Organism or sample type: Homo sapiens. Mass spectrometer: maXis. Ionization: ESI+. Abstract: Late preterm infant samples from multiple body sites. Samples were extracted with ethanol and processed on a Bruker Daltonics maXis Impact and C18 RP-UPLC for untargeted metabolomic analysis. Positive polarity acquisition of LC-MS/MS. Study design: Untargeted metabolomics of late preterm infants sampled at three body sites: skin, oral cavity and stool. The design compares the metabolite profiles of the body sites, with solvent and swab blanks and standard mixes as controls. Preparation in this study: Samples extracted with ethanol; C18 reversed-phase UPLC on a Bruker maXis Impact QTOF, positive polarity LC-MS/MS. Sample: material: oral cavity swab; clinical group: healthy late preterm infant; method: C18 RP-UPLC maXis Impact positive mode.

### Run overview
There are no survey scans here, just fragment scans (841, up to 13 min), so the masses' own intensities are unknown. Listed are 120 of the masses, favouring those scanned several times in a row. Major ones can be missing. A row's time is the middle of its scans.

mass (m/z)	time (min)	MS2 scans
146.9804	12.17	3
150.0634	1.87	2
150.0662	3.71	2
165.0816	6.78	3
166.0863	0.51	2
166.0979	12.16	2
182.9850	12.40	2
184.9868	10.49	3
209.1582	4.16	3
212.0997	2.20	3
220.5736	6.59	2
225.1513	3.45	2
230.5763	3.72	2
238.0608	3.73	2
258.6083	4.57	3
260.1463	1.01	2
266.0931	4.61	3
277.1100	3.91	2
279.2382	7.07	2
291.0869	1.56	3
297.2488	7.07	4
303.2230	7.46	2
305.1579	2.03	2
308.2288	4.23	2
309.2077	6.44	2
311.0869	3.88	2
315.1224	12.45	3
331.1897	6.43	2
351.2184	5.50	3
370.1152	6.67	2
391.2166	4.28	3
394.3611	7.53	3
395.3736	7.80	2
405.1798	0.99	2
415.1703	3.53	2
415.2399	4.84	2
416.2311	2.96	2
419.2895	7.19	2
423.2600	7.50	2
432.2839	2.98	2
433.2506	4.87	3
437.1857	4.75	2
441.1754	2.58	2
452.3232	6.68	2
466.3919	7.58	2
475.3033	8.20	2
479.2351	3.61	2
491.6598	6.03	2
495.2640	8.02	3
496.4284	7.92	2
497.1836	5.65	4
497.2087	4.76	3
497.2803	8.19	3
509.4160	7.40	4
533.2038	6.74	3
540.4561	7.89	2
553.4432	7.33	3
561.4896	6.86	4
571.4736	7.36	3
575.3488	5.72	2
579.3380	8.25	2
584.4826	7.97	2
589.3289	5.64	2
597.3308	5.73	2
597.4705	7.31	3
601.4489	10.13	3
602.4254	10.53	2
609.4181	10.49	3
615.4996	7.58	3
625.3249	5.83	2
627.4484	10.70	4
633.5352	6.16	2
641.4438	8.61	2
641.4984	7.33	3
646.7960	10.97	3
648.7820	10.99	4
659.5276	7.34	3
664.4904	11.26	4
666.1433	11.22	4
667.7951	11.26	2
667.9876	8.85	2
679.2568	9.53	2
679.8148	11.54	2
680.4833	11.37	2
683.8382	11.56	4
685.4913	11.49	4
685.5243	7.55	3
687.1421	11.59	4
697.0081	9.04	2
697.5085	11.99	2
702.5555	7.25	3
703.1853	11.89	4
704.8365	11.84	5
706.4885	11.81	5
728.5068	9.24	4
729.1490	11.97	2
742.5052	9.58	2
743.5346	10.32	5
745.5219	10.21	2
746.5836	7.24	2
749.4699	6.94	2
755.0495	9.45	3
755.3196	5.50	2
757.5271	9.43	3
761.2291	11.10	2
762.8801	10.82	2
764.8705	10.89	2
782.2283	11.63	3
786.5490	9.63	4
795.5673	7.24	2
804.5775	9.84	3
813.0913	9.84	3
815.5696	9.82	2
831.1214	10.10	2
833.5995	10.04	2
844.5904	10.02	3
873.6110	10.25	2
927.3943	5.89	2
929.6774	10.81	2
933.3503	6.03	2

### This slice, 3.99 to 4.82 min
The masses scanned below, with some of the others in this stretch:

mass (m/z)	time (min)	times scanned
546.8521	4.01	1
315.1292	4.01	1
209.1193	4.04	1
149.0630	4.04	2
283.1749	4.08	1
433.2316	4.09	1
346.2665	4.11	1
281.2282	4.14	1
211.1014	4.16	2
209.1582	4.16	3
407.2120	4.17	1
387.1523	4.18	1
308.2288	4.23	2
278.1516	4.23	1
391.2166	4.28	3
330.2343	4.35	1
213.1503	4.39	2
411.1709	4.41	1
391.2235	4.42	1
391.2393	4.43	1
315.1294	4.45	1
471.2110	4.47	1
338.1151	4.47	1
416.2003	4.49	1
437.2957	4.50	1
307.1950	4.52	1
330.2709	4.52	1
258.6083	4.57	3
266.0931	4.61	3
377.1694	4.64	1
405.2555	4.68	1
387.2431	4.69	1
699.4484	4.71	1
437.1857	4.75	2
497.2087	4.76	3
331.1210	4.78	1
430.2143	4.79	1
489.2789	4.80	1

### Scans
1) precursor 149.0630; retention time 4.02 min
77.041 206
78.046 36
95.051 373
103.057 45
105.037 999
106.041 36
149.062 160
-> Ranked ion formulas (unconfirmed): C6H13O2S+, score 0.76. Assuming C6H13O2S+: fragment formulas: 105.037 C4H9OS+, 103.057 C5H11S+, 95.051 C6H7O+, 77.041 C3H9S+.

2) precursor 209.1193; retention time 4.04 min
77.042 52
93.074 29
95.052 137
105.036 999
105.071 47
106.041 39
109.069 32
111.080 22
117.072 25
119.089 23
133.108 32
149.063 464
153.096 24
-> Best ion formula, uncertain: C12H17O3+. A better scan would help confirm this. Much of the strong signal is not assigned to this ion.

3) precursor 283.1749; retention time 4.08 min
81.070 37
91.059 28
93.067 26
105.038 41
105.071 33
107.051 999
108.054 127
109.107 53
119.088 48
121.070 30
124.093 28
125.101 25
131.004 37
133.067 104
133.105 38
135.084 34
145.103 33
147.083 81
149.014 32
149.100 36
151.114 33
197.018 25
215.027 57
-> Best ion formula, uncertain: C12H27O7+. May be an in-source fragment. (p = 0.74).
Peak formulas, by exact mass: 147.083: C10H11O+; 107.051: C7H7O+

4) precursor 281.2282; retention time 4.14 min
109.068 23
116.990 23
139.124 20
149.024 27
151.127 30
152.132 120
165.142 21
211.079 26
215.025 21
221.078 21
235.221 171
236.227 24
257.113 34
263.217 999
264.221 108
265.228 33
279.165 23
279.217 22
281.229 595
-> Precursor loses H2O to 263.217, CH2O2 to 235.221.

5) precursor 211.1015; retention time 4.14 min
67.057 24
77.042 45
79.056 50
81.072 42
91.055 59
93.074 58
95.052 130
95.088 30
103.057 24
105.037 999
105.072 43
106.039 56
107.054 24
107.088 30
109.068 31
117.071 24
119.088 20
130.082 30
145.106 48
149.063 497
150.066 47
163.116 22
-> Small ions: 79.056 C6H7+. Ranked ion formulas (unconfirmed): C8H19O4S+, score 0.25.

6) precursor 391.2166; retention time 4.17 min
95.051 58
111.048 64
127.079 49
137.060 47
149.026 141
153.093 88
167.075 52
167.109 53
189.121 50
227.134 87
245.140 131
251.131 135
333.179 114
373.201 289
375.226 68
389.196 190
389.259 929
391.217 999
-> Best ion formula, uncertain: C22H31O6+. A better scan would help confirm this.

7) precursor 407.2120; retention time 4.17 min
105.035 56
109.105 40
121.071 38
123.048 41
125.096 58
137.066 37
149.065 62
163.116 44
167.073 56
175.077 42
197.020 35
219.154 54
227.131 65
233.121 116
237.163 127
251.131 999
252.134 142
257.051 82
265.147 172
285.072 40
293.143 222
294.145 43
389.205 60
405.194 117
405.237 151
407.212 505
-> Best ion formula, uncertain: C22H31O7+. A better scan would help confirm this. (p = 0.81).
Peak formulas, by exact mass: 407.212: precursor; 265.147: C15H21O4+ (loss of C7H10O3); 251.131: C14H19O4+ (loss of C8H12O3); 237.163: C18H21+ (loss of C4H10O7); 233.121: C14H17O3+ (loss of C8H14O4); 227.131: C12H19O4+ (loss of C10H12O3); 175.077: C11H11O2+; 167.073: C9H11O3+; 125.096: C8H13O+; 105.035: C7H5O+

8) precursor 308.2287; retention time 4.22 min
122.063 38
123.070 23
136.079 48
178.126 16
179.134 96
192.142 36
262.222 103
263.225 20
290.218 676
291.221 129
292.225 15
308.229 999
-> Precursor loses H2O to 290.218, CH2O2 to 262.222.

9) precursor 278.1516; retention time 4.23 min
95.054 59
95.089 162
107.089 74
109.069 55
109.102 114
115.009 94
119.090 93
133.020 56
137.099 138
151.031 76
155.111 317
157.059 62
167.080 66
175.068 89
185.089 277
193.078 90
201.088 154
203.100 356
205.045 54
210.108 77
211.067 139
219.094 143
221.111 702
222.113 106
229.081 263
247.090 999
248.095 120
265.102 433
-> Best ion formula, uncertain: C17H21NNaO+. Another ion of the same compound would help confirm this. Much of the strong signal is not assigned to this ion.

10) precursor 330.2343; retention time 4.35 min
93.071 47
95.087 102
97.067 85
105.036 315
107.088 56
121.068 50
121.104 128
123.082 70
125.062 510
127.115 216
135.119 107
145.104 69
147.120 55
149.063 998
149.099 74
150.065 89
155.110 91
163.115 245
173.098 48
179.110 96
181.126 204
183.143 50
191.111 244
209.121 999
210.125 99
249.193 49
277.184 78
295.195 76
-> Small ions: 135.119 C10H15+, 97.067 C6H9O+, 95.087 C7H11+.

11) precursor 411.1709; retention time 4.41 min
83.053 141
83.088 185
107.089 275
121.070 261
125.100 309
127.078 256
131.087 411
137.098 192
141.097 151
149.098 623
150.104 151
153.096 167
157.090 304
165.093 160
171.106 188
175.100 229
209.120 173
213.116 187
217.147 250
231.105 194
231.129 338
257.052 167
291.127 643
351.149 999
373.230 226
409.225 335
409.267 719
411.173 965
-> Precursor loses C2H4O2 to 351.149, C6H12O6 to 231.105.

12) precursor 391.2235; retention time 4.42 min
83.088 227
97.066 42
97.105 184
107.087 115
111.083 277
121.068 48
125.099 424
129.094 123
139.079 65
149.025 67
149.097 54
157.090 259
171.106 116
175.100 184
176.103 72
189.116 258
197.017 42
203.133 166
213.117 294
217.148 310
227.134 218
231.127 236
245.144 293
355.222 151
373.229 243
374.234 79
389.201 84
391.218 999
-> Best ion formula, uncertain: C19H32N2NaO5+. Another ion of the same compound would help confirm this.

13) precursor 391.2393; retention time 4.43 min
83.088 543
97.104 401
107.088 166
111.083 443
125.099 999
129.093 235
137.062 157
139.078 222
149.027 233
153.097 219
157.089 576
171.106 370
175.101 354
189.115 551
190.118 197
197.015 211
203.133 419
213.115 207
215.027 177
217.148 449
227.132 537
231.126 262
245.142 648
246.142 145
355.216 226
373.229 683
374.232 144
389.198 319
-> Best ion formula, uncertain: C19H35O8+. A better scan would help confirm this. Much of the strong signal is not assigned to this ion.

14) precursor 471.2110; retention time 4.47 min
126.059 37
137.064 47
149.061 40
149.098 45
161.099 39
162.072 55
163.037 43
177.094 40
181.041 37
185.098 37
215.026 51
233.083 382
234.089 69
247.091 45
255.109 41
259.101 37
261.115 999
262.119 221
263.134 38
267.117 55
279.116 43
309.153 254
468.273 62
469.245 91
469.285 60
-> Likely formula C23H32N2O7 ([M+Na]+, ion C23H32N2NaO7+). Another ion of the same compound would help confirm this. (p = 0.76).
Peak formulas, by exact mass: 309.153: C20H21O3+; 261.115: C15H17O4+; 233.083: C13H13O4+; 149.098: C10H13O+

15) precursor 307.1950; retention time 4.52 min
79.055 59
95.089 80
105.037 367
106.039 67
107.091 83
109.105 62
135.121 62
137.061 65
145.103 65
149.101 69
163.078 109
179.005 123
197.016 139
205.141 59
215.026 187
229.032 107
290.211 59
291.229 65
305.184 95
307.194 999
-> Best ion formula, uncertain: C18H27O4+. A better scan would help confirm this. Much of the strong signal is not assigned to this ion.

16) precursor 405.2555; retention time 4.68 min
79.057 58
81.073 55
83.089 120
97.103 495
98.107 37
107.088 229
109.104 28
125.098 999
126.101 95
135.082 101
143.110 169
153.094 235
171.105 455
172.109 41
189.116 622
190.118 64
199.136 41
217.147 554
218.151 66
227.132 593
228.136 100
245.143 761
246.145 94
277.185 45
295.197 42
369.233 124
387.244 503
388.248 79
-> Best ion formula, uncertain: C20H37O8+.

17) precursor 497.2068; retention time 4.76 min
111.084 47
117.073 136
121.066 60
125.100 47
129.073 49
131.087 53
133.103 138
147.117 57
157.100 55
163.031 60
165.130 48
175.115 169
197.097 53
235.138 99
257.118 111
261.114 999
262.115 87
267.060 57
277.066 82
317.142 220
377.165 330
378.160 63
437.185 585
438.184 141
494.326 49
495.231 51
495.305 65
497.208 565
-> Precursor loses C2H4O2 to 437.185, C6H12O6 to 317.142.

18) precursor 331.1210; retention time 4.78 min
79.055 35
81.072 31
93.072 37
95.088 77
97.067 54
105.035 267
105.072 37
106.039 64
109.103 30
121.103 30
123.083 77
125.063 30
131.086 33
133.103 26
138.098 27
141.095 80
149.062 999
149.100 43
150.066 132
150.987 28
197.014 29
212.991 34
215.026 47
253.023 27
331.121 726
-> Best ion formula, uncertain: C18H19O6+. A better scan would help confirm this. Much of the strong signal is not assigned to this ion.

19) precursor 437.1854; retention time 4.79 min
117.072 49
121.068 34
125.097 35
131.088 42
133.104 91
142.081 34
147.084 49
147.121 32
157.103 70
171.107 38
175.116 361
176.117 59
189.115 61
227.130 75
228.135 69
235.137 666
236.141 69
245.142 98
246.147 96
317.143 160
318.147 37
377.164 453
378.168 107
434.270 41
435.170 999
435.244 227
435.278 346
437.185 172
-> Best ion formula, uncertain: C20H30NaO9+. A better scan would help confirm this. Much of the strong signal is not assigned to this ion.

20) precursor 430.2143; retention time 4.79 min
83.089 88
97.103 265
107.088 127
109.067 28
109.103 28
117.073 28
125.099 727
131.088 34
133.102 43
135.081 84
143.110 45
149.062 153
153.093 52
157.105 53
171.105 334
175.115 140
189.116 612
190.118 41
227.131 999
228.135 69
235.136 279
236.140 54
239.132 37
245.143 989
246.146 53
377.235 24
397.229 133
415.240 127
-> Best ion formula, uncertain: C20H32NO9+. A better scan would help confirm this. (p = 0.73).
Peak formulas, by exact mass: 153.093: C9H13O2+; 135.081: C9H11O+; 133.102: C10H13+; 97.103: C7H13+

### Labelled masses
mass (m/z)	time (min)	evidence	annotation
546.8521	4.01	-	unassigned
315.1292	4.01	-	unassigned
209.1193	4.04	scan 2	tentatively C12H17O3+ (the spectrum may be mixed)
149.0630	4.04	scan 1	unassigned
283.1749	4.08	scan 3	tentatively C12H27O7+
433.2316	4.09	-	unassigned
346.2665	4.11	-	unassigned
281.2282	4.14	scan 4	unassigned
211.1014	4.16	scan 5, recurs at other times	unassigned (perhaps background, or a peak's tail)
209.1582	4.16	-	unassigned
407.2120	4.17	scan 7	tentatively C22H31O7+
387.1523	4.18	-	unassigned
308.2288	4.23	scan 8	unassigned
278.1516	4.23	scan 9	tentatively C17H21NNaO+ (the spectrum may be mixed)
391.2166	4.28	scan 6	tentatively C22H31O6+
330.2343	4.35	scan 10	unassigned
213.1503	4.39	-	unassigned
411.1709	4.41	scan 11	unassigned
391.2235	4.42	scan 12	tentatively C19H32N2NaO5+
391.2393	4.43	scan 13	tentatively C19H35O8+ (the spectrum may be mixed)
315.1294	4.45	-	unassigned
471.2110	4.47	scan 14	probably C23H32N2O7 [M+Na]+
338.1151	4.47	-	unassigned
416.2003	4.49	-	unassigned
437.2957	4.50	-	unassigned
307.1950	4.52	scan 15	tentatively C18H27O4+ (the spectrum may be mixed)
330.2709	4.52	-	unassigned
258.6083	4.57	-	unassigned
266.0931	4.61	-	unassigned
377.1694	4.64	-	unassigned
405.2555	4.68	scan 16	tentatively C20H37O8+
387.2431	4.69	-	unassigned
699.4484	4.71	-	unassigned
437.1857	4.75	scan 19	tentatively C20H30NaO9+ (the spectrum may be mixed)
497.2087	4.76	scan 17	unassigned
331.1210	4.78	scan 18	tentatively C18H19O6+ (the spectrum may be mixed)
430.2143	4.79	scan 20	tentatively C20H32NO9+
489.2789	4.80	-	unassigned